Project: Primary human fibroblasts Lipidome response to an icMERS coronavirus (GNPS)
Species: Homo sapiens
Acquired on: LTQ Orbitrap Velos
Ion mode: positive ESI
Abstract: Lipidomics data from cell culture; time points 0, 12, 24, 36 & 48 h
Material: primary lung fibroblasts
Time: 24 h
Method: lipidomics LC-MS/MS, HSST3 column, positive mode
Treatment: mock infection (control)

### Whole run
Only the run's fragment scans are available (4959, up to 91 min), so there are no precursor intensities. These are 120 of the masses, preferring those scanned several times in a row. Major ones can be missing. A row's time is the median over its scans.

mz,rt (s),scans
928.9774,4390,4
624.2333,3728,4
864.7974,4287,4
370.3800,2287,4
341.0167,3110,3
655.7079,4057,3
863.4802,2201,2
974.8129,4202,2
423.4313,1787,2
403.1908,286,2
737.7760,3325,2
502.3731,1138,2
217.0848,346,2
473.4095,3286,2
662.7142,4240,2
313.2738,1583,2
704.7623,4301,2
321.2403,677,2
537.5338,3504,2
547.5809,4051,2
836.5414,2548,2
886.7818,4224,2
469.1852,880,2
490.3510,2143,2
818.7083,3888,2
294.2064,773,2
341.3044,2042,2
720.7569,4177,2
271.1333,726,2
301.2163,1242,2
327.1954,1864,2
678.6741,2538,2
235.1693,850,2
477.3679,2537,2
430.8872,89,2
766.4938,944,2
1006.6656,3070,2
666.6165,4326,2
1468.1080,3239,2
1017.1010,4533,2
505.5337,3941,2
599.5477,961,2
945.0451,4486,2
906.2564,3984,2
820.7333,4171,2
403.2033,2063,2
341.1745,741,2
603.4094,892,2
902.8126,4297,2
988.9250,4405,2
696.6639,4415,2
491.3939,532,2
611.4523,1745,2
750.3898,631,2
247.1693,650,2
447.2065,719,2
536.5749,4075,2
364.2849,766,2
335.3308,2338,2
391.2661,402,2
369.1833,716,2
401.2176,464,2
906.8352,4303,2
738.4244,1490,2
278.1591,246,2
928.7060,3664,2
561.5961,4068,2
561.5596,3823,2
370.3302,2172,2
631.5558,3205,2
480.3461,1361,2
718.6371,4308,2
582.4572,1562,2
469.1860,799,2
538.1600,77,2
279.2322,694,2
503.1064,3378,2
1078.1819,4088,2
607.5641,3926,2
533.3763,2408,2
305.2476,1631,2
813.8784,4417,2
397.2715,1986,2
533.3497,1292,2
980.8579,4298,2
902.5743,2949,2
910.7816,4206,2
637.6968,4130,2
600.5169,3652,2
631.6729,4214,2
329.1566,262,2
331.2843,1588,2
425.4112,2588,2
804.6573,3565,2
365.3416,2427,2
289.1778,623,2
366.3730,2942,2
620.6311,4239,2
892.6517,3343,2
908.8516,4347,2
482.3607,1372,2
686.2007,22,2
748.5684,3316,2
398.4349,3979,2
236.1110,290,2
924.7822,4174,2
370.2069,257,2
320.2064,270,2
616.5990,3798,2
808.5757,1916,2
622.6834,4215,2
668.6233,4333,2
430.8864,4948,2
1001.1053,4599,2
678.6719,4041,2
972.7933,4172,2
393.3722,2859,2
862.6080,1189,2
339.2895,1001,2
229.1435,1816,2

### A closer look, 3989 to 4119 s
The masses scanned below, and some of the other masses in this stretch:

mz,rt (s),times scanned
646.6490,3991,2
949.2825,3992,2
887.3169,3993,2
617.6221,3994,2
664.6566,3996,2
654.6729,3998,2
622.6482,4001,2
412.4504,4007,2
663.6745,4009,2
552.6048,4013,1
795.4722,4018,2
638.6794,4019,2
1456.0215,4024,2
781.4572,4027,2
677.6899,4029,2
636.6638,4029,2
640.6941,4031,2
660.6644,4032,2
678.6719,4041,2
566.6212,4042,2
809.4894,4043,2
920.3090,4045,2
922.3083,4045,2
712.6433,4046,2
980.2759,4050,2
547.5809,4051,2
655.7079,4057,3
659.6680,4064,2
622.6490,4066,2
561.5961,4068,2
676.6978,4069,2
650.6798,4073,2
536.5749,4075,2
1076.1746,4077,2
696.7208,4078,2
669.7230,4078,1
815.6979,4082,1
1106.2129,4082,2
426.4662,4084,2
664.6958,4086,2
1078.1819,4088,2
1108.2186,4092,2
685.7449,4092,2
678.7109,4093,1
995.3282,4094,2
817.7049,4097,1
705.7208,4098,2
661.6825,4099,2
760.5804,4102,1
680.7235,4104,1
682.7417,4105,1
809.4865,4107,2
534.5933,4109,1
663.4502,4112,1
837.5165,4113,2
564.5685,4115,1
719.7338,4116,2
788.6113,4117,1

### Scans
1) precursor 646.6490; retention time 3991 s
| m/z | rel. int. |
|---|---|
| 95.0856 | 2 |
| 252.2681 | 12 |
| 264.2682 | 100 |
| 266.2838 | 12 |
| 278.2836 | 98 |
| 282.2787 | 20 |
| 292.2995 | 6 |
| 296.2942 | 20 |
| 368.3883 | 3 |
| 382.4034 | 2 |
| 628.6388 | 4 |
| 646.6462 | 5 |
Fragments are those of a ceramide. Mass fits Cer 43:1;O2, C43H85NO3, as [M+H-H2O]+. Sum composition; the individual chains are not resolved.
Peak formulas, by exact mass:
252.2681 C17H34N+
264.2682 C18H34N+
266.2838 C18H36N+
278.2836 C19H36N+
282.2787 C18H36NO+
292.2995 C20H38N+
296.2942 C19H38NO+
628.6388 C43H82NO+ (loss of H2O)
646.6462 C43H84NO2+ precursor

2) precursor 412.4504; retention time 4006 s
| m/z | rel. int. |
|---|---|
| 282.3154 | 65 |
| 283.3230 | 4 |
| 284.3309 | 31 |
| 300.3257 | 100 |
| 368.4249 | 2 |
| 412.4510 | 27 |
C27H58NO+; most likely C27H58NO as [M]+. No structure assigned. Estimated probability 0.92.
Peak formulas, by exact mass:
282.3154 C19H40N+
284.3309 C19H42N+
300.3257 C19H42NO+
412.4510 C27H58NO+ precursor

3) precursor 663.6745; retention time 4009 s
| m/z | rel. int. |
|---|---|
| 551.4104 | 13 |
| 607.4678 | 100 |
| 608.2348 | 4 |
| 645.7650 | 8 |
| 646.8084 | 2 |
Ion formula probably C43H87N2O2+. Another ion of the same compound would help confirm this. Some main peaks are unassigned, so the spectrum may be mixed.

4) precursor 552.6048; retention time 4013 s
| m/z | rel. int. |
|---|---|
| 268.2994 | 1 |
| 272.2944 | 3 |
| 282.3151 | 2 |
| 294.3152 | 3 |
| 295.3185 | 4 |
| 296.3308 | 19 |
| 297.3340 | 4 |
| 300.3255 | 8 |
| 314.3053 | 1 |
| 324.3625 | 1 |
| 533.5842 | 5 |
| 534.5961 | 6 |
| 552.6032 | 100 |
Formula candidates: C37H78NO+ 0.78. The first would be C37H77NO as [M+H]+. If C37H78NO+: assigned product ions: 534.5961 C37H76N+, 300.3255 C19H42NO+, 296.3308 C20H42N+, 294.3152 C20H40N+, 282.3151 C19H40N+, 272.2944 C17H38NO+, 268.2994 C18H38N+. Neutral losses: H2O to 534.5961.

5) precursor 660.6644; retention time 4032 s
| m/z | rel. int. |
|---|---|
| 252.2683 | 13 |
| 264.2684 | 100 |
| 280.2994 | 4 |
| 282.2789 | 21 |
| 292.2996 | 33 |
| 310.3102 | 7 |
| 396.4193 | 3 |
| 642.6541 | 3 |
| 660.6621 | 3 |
Level 3: Cer 44:1;O2 | C44H87NO3 | [M+H-H2O]+.
Peak formulas, by exact mass:
252.2683 C17H34N+
264.2684 C18H34N+
282.2789 C18H36NO+
292.2996 C20H38N+
310.3102 C20H40NO+
660.6621 C44H86NO2+ precursor

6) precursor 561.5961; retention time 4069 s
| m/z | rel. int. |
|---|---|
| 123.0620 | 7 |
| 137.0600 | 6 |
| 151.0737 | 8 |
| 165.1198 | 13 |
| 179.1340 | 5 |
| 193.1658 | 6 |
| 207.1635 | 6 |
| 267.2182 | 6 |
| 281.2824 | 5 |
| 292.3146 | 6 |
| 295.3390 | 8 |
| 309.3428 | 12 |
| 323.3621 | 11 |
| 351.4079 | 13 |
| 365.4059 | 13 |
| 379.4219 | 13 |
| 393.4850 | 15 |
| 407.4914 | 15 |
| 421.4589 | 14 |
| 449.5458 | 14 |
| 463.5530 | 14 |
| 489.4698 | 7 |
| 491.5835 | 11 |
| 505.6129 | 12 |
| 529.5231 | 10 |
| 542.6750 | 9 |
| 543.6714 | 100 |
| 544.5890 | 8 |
Ion formula probably C39H77O+. Another ion of the same compound would help confirm this.

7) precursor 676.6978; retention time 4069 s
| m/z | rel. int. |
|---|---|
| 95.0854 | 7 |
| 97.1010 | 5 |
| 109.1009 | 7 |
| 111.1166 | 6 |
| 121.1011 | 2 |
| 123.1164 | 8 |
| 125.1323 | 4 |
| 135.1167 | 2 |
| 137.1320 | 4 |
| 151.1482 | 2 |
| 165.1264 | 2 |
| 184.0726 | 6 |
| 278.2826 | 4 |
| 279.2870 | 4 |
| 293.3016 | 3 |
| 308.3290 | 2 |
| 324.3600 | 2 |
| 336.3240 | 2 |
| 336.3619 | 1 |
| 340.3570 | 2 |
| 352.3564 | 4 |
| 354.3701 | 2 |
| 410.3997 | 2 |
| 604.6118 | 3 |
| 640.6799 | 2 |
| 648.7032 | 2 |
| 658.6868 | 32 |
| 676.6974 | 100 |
Formula candidates: C45H90NO2+ 0.89. If C45H90NO2+: assigned product ions: 658.6868 C45H88NO+, 648.7032 C44H90NO+, 640.6799 C45H86N+, 410.3997 C26H52NO2+, 354.3701 C23H48NO+, 352.3564 C23H46NO+, 340.3570 C22H46NO+, 336.3619 C23H46N+, 336.3240 C22H42NO+, 324.3600 C22H46N+, 308.3290 C21H42N+, 278.2826 C19H36N+, 165.1264 C11H17O+, 151.1482 C11H19+, 137.1320 C10H17+, 135.1167 C10H15+, 125.1323 C9H17+, 123.1164 C9H15+, 121.1011 C9H13+, 111.1166 C8H15+, 109.1009 C8H13+, 97.1010 C7H13+, 95.0854 C7H11+. Neutral losses: H2O to 658.6868.

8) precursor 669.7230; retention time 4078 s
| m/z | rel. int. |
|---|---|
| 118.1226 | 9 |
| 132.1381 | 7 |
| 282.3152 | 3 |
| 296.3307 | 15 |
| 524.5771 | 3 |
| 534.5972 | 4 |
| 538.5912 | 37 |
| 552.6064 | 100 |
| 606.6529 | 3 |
Reads as inorganic or metal-containing ion. A better scan would help confirm this. Estimated probability 0.78.

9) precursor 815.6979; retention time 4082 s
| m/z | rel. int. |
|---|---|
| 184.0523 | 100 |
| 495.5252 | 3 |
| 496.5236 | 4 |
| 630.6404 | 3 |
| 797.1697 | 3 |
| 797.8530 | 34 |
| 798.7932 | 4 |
Tentatively the lipid SM 42:1;O2 (C47H95N2O6P, [M+H]+). A better scan would help confirm this. Estimated probability 0.56.

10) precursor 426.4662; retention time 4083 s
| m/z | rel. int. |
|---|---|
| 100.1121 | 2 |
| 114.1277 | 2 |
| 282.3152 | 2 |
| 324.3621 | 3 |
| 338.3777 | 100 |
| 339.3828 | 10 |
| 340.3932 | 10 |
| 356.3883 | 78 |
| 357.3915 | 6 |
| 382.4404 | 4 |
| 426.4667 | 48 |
Ion formula C28H60NO+; adduct and structure open. Estimated probability 0.98.
Peak formulas, by exact mass:
338.3777 C23H48N+ (loss of C5H12O)
340.3932 C23H50N+ (loss of C5H10O)
356.3883 C23H50NO+ (loss of C5H10)
382.4404 C26H56N+ (loss of C2H4O)
426.4667 C28H60NO+ precursor

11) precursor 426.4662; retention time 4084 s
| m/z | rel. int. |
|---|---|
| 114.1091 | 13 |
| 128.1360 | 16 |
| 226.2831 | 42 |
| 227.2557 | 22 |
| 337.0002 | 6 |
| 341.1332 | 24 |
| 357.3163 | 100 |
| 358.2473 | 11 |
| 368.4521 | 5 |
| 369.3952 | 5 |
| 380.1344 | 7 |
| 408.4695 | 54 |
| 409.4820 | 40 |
Ion formula C28H60NO+; adduct and structure open. A better scan would help confirm this. Some main peaks are unassigned, so the spectrum may be mixed.

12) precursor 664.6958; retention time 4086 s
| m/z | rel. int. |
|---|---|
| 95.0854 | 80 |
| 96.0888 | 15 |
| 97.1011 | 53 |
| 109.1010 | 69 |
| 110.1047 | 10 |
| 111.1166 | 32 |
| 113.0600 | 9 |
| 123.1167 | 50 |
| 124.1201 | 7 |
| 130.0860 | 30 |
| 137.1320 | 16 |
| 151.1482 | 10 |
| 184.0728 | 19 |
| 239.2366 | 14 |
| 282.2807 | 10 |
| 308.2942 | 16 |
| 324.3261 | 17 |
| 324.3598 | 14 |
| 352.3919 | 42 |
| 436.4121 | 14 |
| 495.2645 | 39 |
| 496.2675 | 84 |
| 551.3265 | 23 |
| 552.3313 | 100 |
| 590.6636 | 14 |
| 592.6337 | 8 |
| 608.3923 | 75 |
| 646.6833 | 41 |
C44H90NO2+; most likely C44H89NO2 as [M+H]+. No structure assigned. A better scan would help confirm this. Estimated probability 0.85.
Peak formulas, by exact mass:
95.0854 C7H11+
97.1011 C7H13+
109.1010 C8H13+
111.1166 C8H15+
113.0600 C6H9O2+
123.1167 C9H15+
130.0860 C6H12NO2+
137.1320 C10H17+
151.1482 C11H19+
239.2366 C16H31O+
282.2807 C18H36NO+
308.2942 C20H38NO+
324.3261 C21H42NO+
324.3598 C22H46N+
352.3919 C24H50N+
590.6636 C41H84N+ (loss of C3H6O2)
592.6337 C40H82NO+ (loss of C4H8O)
646.6833 C44H88NO+ (loss of H2O)

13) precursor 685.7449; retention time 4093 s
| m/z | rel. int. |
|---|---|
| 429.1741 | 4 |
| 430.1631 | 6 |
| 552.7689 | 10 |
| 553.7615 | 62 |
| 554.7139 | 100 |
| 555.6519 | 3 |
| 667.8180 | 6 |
Reads as inorganic or metal-containing ion. A better scan would help confirm this. Estimated probability 0.73.

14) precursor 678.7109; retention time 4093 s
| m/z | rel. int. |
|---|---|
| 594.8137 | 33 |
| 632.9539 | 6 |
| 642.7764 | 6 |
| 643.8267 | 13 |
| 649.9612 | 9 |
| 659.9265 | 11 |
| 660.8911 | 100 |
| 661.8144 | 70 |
Reads as inorganic or metal-containing ion. A better scan would help confirm this. Estimated probability 0.71.

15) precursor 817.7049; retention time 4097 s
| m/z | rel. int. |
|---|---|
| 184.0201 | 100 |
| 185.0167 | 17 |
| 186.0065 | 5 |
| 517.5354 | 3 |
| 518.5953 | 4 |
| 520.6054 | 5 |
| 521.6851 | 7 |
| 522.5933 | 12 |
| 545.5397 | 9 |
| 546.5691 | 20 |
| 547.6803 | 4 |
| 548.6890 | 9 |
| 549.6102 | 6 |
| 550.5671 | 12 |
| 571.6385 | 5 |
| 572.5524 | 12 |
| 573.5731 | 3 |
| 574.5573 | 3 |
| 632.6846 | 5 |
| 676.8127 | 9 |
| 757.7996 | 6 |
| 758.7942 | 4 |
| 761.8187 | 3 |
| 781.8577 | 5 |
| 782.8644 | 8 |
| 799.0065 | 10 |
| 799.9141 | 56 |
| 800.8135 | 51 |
Ion formula probably C47H96N2O6P+. What was isolated is the M+2 isotope of that ion.

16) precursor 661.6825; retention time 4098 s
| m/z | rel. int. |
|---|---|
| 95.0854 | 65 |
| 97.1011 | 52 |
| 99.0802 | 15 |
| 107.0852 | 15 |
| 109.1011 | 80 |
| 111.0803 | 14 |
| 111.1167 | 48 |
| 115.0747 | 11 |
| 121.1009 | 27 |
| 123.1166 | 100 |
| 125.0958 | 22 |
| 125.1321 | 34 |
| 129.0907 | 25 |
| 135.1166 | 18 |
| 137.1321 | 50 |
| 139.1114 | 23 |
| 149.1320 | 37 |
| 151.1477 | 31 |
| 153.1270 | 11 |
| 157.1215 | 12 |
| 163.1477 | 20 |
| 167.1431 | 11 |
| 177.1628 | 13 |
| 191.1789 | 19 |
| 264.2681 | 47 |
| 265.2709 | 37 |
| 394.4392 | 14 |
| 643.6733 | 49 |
Formula candidates: C45H89O2+ 0.89. The first would be C45H88O2 as [M+H]+. If C45H89O2+: fragment formulas: 643.6733 C45H87O+, 191.1789 C14H23+, 177.1628 C13H21+, 167.1431 C11H19O+, 163.1477 C12H19+, 157.1215 C9H17O2+, 153.1270 C10H17O+, 151.1477 C11H19+, 149.1320 C11H17+, 139.1114 C9H15O+, 137.1321 C10H17+, 135.1166 C10H15+, 129.0907 C7H13O2+, 125.1321 C9H17+, 125.0958 C8H13O+, 123.1166 C9H15+, 121.1009 C9H13+, 115.0747 C6H11O2+, 111.1167 C8H15+, 111.0803 C7H11O+, 109.1011 C8H13+, 107.0852 C8H11+, 99.0802 C6H11O+, 97.1011 C7H13+, 95.0854 C7H11+. Neutral losses: H2O to 643.6733.

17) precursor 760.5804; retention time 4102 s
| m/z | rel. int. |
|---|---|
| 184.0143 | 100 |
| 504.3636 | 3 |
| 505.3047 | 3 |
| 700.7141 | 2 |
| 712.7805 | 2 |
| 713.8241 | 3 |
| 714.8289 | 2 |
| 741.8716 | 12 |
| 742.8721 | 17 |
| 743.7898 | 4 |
Ion formula probably C42H83NO8P+. A better scan would help confirm this. Estimated probability 0.72.
Peak formulas, by exact mass:
184.0143 C7H7NO3P+

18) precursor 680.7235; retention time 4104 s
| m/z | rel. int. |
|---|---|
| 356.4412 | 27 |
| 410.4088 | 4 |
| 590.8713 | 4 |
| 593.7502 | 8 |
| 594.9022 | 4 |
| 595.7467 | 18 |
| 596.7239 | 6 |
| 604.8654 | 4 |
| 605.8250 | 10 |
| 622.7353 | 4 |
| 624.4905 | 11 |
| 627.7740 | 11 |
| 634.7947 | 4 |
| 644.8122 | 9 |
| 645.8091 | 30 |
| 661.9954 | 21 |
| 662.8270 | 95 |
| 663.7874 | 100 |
Reads as inorganic or metal-containing ion. A better scan would help confirm this. Estimated probability 0.74.

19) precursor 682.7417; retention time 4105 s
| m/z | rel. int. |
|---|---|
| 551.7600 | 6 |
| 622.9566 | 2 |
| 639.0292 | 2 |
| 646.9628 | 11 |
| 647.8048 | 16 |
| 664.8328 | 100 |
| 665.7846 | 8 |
Reads as inorganic or metal-containing ion. A better scan would help confirm this. Estimated probability 0.73.

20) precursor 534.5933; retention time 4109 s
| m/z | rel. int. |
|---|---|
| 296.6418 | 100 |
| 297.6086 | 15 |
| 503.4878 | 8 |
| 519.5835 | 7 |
Ion formula probably C37H76N+. A better scan would help confirm this.

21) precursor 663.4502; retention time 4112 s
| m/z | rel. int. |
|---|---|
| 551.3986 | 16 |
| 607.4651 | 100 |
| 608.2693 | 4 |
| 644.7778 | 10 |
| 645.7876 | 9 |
C42H64O4P+; most likely C42H63O4P as [M+H]+. No structure assigned. A better scan would help confirm this. Estimated probability 0.70.
Ranked candidates for C42H63O4P [M+H]+:
0.35 Tris(2,4-di-tert-butylphenyl)phosphate, CC(C)(C)c1ccc(OP(=O)(Oc2ccc(C(C)(C)C)cc2C(C)(C)C)Oc2ccc(C(C)(C)C)cc2C(C)(C)C)c(C(C)(C)C)c1
0.03 tris(2,6-ditert-butylphenyl) phosphate, CC(C)(C)c1cccc(C(C)(C)C)c1OP(=O)(Oc1c(C(C)(C)C)cccc1C(C)(C)C)Oc1c(C(C)(C)C)cccc1C(C)(C)C
0.62 not listed

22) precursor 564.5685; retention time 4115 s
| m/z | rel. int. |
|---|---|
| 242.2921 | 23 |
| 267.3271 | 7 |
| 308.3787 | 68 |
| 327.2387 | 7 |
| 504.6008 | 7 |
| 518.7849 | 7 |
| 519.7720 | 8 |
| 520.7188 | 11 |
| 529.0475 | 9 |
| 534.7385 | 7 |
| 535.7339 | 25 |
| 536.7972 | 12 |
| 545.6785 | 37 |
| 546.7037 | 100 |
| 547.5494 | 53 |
Ion formula C37H74NO2+; adduct and structure open. A better scan would help confirm this.

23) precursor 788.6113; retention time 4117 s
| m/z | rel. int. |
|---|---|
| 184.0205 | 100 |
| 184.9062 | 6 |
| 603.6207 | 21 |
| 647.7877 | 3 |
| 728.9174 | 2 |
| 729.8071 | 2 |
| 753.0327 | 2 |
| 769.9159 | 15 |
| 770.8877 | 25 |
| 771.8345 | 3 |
Ion formula probably C44H87NO8P+. A better scan would help confirm this.

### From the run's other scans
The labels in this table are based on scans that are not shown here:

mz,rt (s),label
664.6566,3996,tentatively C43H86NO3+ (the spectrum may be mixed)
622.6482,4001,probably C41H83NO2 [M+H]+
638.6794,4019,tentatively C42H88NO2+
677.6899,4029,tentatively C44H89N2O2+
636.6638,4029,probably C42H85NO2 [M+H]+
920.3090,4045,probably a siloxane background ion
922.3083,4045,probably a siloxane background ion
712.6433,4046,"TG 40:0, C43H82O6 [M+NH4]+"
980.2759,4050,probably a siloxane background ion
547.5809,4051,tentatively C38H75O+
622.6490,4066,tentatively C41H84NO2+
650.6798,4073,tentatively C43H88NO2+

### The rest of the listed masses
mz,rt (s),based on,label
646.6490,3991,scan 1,"Cer 43:1;O2, C43H85NO3 [M+H-H2O]+"
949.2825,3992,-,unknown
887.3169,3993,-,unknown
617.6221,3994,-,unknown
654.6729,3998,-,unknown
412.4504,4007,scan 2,probably C27H58NO [M]+
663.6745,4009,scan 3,tentatively C43H87N2O2+ (the spectrum may be mixed)
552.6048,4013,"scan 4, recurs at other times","unknown (perhaps background, or a peak's tail)"
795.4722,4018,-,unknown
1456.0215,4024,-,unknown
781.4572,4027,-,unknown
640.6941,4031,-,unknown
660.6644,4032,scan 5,"Cer 44:1;O2, C44H87NO3 [M+H-H2O]+"
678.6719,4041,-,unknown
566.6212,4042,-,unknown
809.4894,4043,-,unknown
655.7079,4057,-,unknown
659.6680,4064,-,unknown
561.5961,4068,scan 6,tentatively C39H77O+
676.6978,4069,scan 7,unknown
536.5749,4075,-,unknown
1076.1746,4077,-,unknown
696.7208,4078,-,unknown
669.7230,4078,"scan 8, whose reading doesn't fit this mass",unknown
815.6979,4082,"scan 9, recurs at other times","tentatively SM 42:1;O2, C47H95N2O6P [M+H]+ (perhaps background, or a peak's tail)"
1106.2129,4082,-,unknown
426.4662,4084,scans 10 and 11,C28H60NO+
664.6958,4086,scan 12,probably C44H89NO2 [M+H]+
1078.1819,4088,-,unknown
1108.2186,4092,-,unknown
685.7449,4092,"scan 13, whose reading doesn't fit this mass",unknown
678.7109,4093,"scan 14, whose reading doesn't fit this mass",unknown
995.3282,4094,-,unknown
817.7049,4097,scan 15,perhaps an isotope peak of C47H96N2O6P+
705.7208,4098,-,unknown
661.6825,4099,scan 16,unknown
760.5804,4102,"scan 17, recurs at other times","tentatively C42H83NO8P+ (perhaps background, or a peak's tail)"
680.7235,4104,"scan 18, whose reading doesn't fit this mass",unknown
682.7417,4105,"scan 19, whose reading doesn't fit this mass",unknown
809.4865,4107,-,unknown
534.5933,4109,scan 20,tentatively C37H76N+
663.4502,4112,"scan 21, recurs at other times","probably C42H63O4P [M+H]+ (perhaps background, or a peak's tail)"
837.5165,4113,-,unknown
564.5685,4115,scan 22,probably C37H74NO2+
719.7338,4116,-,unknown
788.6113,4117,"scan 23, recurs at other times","tentatively C44H87NO8P+ (perhaps background, or a peak's tail)"